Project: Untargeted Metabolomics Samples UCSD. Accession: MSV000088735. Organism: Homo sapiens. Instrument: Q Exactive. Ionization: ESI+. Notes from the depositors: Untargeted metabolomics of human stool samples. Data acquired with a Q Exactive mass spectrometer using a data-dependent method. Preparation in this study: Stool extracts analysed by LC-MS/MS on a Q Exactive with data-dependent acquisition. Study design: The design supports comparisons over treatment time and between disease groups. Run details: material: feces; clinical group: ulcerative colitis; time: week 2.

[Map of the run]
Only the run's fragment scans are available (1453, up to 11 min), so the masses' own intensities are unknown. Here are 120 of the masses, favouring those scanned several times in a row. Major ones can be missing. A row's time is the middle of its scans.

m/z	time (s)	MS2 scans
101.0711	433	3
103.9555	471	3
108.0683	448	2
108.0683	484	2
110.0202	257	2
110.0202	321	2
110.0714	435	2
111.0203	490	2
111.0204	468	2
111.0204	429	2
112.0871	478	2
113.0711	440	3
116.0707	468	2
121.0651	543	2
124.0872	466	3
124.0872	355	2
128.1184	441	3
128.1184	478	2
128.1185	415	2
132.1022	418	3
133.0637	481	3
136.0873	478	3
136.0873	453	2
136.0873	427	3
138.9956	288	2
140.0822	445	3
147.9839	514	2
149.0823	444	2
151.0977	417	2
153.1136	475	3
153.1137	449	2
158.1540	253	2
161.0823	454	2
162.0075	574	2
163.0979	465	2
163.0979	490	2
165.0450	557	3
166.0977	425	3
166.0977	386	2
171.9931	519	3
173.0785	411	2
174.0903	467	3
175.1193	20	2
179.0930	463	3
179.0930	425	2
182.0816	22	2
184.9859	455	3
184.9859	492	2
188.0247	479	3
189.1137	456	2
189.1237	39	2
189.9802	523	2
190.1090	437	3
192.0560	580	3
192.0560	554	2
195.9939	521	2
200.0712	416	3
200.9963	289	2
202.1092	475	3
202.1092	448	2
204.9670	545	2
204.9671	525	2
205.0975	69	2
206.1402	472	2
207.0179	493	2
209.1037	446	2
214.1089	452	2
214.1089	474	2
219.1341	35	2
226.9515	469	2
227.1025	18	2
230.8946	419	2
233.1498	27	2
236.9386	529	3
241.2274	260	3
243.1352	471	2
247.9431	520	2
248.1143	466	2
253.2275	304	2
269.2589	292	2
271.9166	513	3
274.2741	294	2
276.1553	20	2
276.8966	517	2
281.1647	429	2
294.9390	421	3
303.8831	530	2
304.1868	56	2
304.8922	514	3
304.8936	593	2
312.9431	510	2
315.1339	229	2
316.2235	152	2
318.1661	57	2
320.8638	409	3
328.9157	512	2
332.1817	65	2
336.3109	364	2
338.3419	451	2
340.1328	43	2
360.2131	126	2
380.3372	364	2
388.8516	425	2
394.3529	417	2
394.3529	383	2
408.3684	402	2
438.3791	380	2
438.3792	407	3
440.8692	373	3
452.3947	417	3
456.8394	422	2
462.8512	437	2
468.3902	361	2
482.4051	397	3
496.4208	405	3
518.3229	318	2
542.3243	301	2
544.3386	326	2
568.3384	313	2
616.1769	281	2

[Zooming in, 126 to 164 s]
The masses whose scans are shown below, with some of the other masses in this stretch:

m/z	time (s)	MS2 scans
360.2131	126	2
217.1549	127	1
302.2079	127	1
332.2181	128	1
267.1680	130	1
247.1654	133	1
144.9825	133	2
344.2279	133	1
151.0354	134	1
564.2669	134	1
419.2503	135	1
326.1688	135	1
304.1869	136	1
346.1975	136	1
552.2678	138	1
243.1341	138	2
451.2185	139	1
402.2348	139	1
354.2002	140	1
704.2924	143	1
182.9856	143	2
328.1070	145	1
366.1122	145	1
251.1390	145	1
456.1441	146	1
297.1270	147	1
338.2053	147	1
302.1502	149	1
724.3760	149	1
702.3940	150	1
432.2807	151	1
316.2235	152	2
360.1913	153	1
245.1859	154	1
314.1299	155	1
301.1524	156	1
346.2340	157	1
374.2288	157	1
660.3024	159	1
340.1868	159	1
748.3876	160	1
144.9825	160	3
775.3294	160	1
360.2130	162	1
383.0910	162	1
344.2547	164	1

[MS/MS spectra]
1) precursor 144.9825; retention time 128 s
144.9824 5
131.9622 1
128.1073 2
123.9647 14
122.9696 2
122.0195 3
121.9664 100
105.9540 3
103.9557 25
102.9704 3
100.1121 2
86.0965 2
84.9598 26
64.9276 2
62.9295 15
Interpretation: Likely inorganic or metal-containing ion. Estimated probability 0.80.

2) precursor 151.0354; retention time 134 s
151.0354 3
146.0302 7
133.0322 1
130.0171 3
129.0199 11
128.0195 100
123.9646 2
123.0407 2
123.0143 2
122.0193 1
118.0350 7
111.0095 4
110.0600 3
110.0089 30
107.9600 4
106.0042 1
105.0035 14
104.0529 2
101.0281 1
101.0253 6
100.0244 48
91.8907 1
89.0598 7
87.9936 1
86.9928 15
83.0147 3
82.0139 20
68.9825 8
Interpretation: Probably not a sample metabolite as such: magnesium adduct ion, MgC5H7N2O2+. Estimated probability 0.79.

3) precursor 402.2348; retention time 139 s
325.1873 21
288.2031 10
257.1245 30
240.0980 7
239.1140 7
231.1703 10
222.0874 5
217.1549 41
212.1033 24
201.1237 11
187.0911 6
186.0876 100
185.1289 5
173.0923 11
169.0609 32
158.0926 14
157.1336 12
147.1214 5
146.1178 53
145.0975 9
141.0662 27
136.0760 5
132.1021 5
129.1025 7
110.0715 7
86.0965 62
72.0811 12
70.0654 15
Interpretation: C17H32N5O6+; most likely C17H31N5O6 as [M+H]+. No structure assigned. Estimated probability 0.96.
Peak assignments: 325.1873 C15H25N4O4+ loss of C2H7NO2; 288.2031 C12H26N5O3+; 257.1245 C10H17N4O4+; 240.0980 C10H14N3O4+; 239.1140 C10H15N4O3+; 231.1703 C11H23N2O3+; 217.1549 C10H21N2O3+; 212.1033 C9H14N3O3+; 201.1237 C9H17N2O3+; 186.0876 C7H12N3O3+; 185.1289 C9H17N2O2+; 173.0923 C7H13N2O3+; 169.0609 C7H9N2O3+; 158.0926 C6H12N3O2+; 157.1336 C8H17N2O+; 146.1178 C7H16NO2+; 145.0975 C6H13N2O2+; 141.0662 C6H9N2O2+; 136.0760 C8H10NO+; 132.1021 C6H14NO2+; 129.1025 C6H13N2O+; 110.0715 C5H8N3+; 86.0965 C5H12N+; 72.0811 C4H10N+; 70.0654 C4H8N+

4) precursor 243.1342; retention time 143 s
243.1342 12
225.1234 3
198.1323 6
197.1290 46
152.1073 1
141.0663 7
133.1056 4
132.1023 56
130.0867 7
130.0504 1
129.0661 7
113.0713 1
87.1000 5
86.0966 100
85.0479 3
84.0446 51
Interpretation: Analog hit: Pyroglutamylvaline | CC(C)C(NC(=O)C1CCC(=O)N1)C(=O)O | [M+H]+ | delta +14.0157 | +CH2. Likely C11H18N2O4, observed as [M+H]+. Suggests one more CH2 (methylated form or homolog).
Peak assignments: 243.1342 C11H19N2O4+ precursor; 225.1234 C11H17N2O3+ loss of H2O; 197.1290 C10H17N2O2+ loss of CH2O2; 152.1073 C9H14NO+ loss of C2H5NO3; 132.1023 C6H14NO2+; 130.0867 C6H12NO2+; 129.0661 C5H9N2O2+; 86.0966 C5H12N+; 84.0446 C4H6NO+

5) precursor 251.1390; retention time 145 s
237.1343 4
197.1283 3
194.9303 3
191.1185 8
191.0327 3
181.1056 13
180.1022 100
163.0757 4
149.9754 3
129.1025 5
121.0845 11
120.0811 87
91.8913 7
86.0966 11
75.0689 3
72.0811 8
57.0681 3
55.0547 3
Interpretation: [M+H]+ of C13H18N2O3; a weak lead is COC(=O)C(Cc1ccccc1)NC(=O)C(C)N or something close to it. Estimated probability 0.60.
Peak assignments: 191.1185 C11H15N2O+ loss of C2H4O2; 180.1022 C10H14NO2+ loss of C3H5NO; 129.1025 C6H13N2O+; 120.0811 C8H10N+; 86.0966 C5H12N+; 72.0811 C4H10N+

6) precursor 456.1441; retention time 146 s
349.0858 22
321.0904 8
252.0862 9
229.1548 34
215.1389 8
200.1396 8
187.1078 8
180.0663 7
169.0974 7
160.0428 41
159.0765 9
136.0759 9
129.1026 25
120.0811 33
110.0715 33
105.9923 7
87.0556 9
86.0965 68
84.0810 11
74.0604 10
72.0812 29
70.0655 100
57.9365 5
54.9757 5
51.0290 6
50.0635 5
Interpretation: Tentative formulas, best first: C19H26N3O8S+ 0.71. If right, neutral C19H25N3O8S, [M+H]+. Assuming C19H26N3O8S+: fragments: 349.0858 C16H17N2O5S+, 321.0904 C15H17N2O4S+, 252.0862 C12H14NO5+, 229.1548 C11H21N2O3+, 215.1389 C10H19N2O3+, 200.1396 C9H18N3O2+, 187.1078 C8H15N2O3+, 180.0663 C9H10NO3+, 169.0974 C8H13N2O2+, 160.0428 C6H10NO2S+, 159.0765 C6H11N2O3+, 136.0759 C8H10NO+, 129.1026 C6H13N2O+, 120.0811 C8H10N+, 110.0715 C5H8N3+, 87.0556 C3H7N2O+, 86.0965 C5H12N+, 84.0810 C5H10N+, 74.0604 C3H8NO+, 72.0812 C4H10N+, 70.0655 C4H8N+.

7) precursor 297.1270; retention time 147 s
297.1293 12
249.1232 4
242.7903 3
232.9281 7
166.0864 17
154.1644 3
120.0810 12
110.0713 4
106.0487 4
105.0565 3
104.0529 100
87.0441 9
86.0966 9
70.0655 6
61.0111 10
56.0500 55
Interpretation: [M+H]+ of H-Met-Phe-OH (C14H20N2O3S); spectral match. C(=O)(NC(Cc1ccccc1)C(=O)O)C(N)CCSC.
Peak assignments: 297.1293 C14H21N2O3S+ precursor; 249.1232 C13H17N2O3+ loss of CH4S; 166.0864 C9H12NO2+ (*NC(Cc1ccccc1)C(=O)O); 120.0810 C8H10N+ phenylalanine immonium; 104.0529 C4H10NS+ (*C(N)CCSC); 86.0966 C5H12N+; 70.0655 C4H8N+; 61.0111 C2H5S+; 56.0500 C3H6N+

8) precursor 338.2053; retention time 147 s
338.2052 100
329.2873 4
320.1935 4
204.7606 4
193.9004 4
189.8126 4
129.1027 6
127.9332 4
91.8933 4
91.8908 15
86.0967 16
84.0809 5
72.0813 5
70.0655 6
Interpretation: Best ion formula, uncertain: C15H29N3NaO4+. This scan alone may not settle the call.

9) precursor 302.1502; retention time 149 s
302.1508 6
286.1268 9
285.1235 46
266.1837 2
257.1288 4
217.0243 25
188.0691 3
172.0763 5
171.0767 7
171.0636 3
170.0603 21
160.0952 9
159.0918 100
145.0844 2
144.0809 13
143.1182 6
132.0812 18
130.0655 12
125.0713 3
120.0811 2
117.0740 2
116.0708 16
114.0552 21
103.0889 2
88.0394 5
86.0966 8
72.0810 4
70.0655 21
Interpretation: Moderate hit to trp-pro, NC(Cc1c[nH]c2ccccc12)C(=O)N1CCCC1C(=O)O; C16H19N3O3 as [M+H]+. The formula is firmer than the structure.
Peak assignments: 302.1508 C16H20N3O3+ precursor; 285.1235 C16H17N2O3+ loss of NH3; 257.1288 C15H17N2O2+ loss of CH3NO; 170.0603 C11H8NO+; 159.0918 C10H11N2+; 144.0809 C10H10N+; 132.0812 C9H10N+

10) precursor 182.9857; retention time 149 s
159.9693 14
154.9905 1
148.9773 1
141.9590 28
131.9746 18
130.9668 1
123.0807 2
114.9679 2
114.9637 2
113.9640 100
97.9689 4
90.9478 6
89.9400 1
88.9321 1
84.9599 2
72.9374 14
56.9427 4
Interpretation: Likely inorganic or metal-containing ion. Estimated probability 0.80.

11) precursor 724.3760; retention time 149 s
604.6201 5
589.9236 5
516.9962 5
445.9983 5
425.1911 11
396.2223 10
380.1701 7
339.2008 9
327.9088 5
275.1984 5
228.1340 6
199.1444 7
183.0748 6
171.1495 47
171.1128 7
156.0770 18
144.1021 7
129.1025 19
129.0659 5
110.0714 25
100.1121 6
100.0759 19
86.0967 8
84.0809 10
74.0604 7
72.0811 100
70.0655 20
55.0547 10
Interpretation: Low-mass fragments fit 171.1495 C9H19N2O+, 171.1128 C8H15N2O2+, 156.0770 C6H10N3O2+, 144.1021 C7H14NO2+, 129.1025 C6H13N2O+, 110.0714 C5H8N3+, 100.1121 C6H14N+, 100.0759 C5H10NO+, 86.0967 C5H12N+, 84.0809 C5H10N+, 74.0604 C3H8NO+, 72.0811 C4H10N+, 70.0655 C4H8N+, 55.0547 C4H7+.

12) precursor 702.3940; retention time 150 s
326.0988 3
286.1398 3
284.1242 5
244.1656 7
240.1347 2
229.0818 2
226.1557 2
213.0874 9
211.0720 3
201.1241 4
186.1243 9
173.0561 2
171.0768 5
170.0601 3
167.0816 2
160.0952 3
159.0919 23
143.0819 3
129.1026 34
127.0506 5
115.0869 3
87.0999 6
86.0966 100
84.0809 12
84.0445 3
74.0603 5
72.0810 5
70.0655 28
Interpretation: Low-mass fragments fit 159.0919 C10H11N2+, 129.1026 C6H13N2O+, 86.0966 C5H12N+, 84.0809 C5H10N+, 70.0655 C4H8N+.

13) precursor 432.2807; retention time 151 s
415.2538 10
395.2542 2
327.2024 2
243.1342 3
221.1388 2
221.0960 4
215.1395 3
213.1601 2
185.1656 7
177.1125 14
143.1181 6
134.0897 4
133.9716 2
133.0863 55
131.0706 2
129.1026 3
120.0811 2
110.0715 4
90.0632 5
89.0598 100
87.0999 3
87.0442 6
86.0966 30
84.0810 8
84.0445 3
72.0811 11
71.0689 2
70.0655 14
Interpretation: Composition C18H42NO10+; not identified further. Estimated probability 1.00.
Peak assignments: 415.2538 C18H39O10+ loss of NH3; 177.1125 C8H17O4+; 133.0863 C6H13O3+; 89.0598 C4H9O2+; 87.0442 C4H7O2+

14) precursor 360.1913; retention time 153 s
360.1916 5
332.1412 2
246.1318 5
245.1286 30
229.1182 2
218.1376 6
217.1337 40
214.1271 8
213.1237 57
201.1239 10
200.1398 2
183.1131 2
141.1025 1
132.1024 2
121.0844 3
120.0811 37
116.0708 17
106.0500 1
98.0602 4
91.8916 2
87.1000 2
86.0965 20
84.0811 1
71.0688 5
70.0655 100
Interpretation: Likely Phe-Pro-Pro, NC(Cc1ccccc1)C(=O)N1CCCC1C(=O)N1CCCC1C(=O)O or a close isomer (C19H25N3O4, [M+H]+). Estimated probability 0.74.
Peak assignments: 360.1916 C19H26N3O4+ precursor; 245.1286 C14H17N2O2+; 217.1337 C13H17N2O+; 213.1237 C10H17N2O3+; 201.1239 C9H17N2O3+; 120.0811 C8H10N+; 116.0708 C5H10NO2+; 86.0965 C5H12N+; 70.0655 C4H8N+

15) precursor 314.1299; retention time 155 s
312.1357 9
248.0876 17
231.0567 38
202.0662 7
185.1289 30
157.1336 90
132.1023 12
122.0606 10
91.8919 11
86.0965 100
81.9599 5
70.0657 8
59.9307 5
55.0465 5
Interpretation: Best ion formula, uncertain: C17H17FN3O2+. This ion alone may not settle the call.

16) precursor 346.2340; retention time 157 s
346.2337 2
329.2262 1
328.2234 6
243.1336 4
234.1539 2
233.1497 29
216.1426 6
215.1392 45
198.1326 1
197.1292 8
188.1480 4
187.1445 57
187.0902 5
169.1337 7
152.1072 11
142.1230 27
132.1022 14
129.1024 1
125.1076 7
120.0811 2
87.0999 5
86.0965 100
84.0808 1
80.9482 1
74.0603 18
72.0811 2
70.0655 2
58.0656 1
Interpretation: C16H32N3O5+; most likely C16H31N3O5 as [M+H]+. No structure assigned. Estimated probability 0.96.
Peak assignments: 346.2337 C16H32N3O5+ precursor; 328.2234 C16H30N3O4+ loss of H2O; 233.1497 C10H21N2O4+; 215.1392 C10H19N2O3+; 197.1292 C10H17N2O2+; 187.1445 C9H19N2O2+; 169.1337 C9H17N2O+; 152.1072 C9H14NO+; 142.1230 C8H16NO+; 132.1022 C6H14NO2+; 125.1076 C7H13N2+; 86.0965 C5H12N+; 74.0603 C3H8NO+
Ranked candidates for C16H31N3O5 [M+H]+: 0.13 Thr-Ile-Ile, CCC(C)C(NC(=O)C(NC(=O)C(N)C(C)O)C(C)CC)C(=O)O; 0.07 Thr-Ile-Leu, CCC(C)C(NC(=O)C(N)C(C)O)C(=O)NC(CC(C)C)C(=O)O; 0.05 Thr-Leu-Ile, CCC(C)C(NC(=O)C(CC(C)C)NC(=O)C(N)C(C)O)C(=O)O; 0.75 other

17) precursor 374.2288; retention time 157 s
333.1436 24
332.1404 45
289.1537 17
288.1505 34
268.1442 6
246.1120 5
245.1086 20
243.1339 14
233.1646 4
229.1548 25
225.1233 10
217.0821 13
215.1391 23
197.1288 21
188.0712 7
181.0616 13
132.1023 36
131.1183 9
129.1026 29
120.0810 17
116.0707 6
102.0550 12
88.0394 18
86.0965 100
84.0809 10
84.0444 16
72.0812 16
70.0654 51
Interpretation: Best ion formula, uncertain: C17H32N3O6+. Estimated probability 0.54.
Peak assignments: 243.1339 C11H19N2O4+; 233.1646 C14H21N2O+; 229.1548 C11H21N2O3+; 225.1233 C11H17N2O3+; 217.0821 C8H13N2O5+; 215.1391 C10H19N2O3+; 197.1288 C10H17N2O2+; 188.0712 C11H10NO2+; 181.0616 C8H9N2O3+; 132.1023 C6H14NO2+; 131.1183 C6H15N2O+; 129.1026 C6H13N2O+; 120.0810 C8H10N+; 116.0707 C5H10NO2+; 102.0550 C4H8NO2+; 88.0394 C3H6NO2+; 86.0965 C5H12N+; 84.0809 C5H10N+; 84.0444 C4H6NO+; 72.0812 C4H10N+; 70.0654 C4H8N+
Ranked candidates for C17H31N3O6 [M+H]+: 0.08 Leu-Glu-Ile, CCC(C)C(NC(=O)C(CCC(=O)O)NC(=O)C(N)CC(C)C)C(=O)O; 0.07 Glu-Leu-Ile, CCC(C)C(NC(=O)C(CC(C)C)NC(=O)C(N)CCC(=O)O)C(=O)O; 0.06 Ile-Glu-Ile, CCC(C)C(N)C(=O)NC(CCC(=O)O)C(=O)NC(C(=O)O)C(C)CC; 0.06 Ile-Glu-Leu, CCC(C)C(N)C(=O)NC(CCC(=O)O)C(=O)NC(CC(C)C)C(=O)O; 0.73 other

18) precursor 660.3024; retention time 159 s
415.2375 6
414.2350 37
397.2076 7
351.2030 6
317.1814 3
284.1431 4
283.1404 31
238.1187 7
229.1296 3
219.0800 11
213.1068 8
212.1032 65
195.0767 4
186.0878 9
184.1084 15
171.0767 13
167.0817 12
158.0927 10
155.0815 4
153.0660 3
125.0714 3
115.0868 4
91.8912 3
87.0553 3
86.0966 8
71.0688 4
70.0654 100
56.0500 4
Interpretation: Low-mass fragments fit 171.0767 C7H11N2O3+, 167.0817 C8H11N2O2+, 158.0927 C6H12N3O2+, 86.0966 C5H12N+, 70.0654 C4H8N+.

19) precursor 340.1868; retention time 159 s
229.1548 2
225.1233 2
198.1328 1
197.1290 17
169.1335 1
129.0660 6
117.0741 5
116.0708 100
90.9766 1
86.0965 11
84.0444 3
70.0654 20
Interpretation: [M+H]+ of C16H25N3O5; a weak lead is CCC(C)C(NC(=O)C1CCC(=O)N1)C(=O)N1CCCC1C(=O)O or something close to it. Estimated probability 0.60.
Peak assignments: 197.1290 C10H17N2O2+; 129.0660 C5H9N2O2+; 116.0708 C5H10NO2+; 86.0965 C5H12N+; 70.0654 C4H8N+

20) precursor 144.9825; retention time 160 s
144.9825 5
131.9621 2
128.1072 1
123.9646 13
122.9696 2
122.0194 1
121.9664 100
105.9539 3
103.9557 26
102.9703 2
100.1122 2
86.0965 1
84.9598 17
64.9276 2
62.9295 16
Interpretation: Likely inorganic or metal-containing ion. Estimated probability 0.80.

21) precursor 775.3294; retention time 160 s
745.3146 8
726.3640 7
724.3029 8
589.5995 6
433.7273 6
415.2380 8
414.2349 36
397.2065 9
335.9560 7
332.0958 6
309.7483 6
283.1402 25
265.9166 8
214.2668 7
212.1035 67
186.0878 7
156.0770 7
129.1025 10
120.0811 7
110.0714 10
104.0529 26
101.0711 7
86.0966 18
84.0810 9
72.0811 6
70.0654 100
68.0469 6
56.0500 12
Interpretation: Low-mass fragments fit 156.0770 C6H10N3O2+, 129.1025 C6H13N2O+, 120.0811 C8H10N+, 110.0714 C5H8N3+, 101.0711 C4H9N2O+, 86.0966 C5H12N+, 84.0810 C5H10N+, 72.0811 C4H10N+, 70.0654 C4H8N+, 56.0500 C3H6N+.

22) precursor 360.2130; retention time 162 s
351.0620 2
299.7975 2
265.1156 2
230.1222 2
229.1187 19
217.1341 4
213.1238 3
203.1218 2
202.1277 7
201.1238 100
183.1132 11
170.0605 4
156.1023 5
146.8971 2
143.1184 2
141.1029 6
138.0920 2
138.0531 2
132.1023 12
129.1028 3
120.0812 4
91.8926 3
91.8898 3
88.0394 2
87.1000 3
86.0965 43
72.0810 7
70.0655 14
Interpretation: C16H30N3O6+; most likely C16H29N3O6 as [M+H]+. No structure assigned. Estimated probability 0.97. Class: Polypeptides.
Peak assignments: 229.1187 C10H17N2O4+; 201.1238 C9H17N2O3+; 183.1132 C9H15N2O2+; 156.1023 C8H14NO2+; 141.1029 C7H13N2O+; 132.1023 C6H14NO2+; 86.0965 C5H12N+; 72.0810 C4H10N+; 70.0655 C4H8N+
Ranked candidates for C16H29N3O6 [M+H]+: 0.11 Asp-Ile-Ile, CCC(C)C(NC(=O)C(NC(=O)C(N)CC(=O)O)C(C)CC)C(=O)O; 0.08 Asp-Leu-Ile, CCC(C)C(NC(=O)C(CC(C)C)NC(=O)C(N)CC(=O)O)C(=O)O; 0.07 Asp-Leu-Leu, CC(C)CC(NC(=O)C(CC(C)C)NC(=O)C(N)CC(=O)O)C(=O)O; 0.07 Asp-Ile-Leu, CCC(C)C(NC(=O)C(N)CC(=O)O)C(=O)NC(CC(C)C)C(=O)O; 0.67 other

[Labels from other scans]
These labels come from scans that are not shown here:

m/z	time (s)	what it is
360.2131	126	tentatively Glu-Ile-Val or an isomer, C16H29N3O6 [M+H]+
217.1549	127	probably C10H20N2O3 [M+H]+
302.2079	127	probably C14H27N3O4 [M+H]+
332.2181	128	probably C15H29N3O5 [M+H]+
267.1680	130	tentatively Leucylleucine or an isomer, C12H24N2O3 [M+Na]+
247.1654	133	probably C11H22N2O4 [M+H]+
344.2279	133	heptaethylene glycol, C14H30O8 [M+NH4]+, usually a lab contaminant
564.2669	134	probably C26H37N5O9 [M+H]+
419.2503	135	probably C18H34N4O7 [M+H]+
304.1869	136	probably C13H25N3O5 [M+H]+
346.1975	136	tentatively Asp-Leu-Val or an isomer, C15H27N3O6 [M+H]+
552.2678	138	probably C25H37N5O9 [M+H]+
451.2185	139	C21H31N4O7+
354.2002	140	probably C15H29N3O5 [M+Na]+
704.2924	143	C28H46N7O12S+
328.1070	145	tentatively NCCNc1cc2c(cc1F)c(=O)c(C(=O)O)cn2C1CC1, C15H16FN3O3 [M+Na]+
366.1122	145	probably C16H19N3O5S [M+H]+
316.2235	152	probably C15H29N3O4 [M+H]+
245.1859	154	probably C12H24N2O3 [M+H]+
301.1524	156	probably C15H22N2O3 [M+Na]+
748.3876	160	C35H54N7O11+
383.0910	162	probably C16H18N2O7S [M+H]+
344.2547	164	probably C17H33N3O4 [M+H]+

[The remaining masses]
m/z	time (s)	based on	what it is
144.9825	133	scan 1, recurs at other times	probably an inorganic or metal-containing ion (perhaps background, or a peak's tail)
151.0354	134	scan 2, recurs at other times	probably a magnesium adduct ion (perhaps background, or a peak's tail)
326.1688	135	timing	probably [M+Na]+ of the molecule that gives 304.1869 (C13H25N3O5)
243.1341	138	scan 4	probably C11H18N2O4 [M+H]+
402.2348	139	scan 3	probably C17H31N5O6 [M+H]+
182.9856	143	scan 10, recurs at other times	probably an inorganic or metal-containing ion (perhaps background, or a peak's tail)
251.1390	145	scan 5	tentatively COC(=O)C(Cc1ccccc1)NC(=O)C(C)N or an isomer, C13H18N2O3 [M+H]+
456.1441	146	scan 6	unlabelled
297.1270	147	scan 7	putatively H-Met-Phe-OH, C14H20N2O3S [M+H]+
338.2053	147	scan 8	tentatively C15H29N3NaO4+
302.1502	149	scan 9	tentatively trp-pro or an isomer, C16H19N3O3 [M+H]+
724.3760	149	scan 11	unlabelled
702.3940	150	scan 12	unlabelled
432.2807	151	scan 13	C18H42NO10+
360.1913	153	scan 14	likely Phe-Pro-Pro or an isomer, C19H25N3O4 [M+H]+
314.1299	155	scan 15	tentatively C17H17FN3O2+
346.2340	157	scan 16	probably C16H31N3O5 [M+H]+
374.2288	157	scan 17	tentatively C17H32N3O6+
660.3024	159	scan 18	unlabelled
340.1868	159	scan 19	tentatively CCC(C)C(NC(=O)C1CCC(=O)N1)C(=O)N1CCCC1C(=O)O or an isomer, C16H25N3O5 [M+H]+
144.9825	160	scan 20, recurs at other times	probably an inorganic or metal-containing ion (perhaps background, or a peak's tail)
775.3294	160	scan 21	unlabelled
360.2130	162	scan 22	probably C16H29N3O6 [M+H]+

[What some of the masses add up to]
- At 136 s, 2 masses probably come from one molecule, C13H25N3O5: 304.1869 [M+H]+ and 326.1688 [M+Na]+.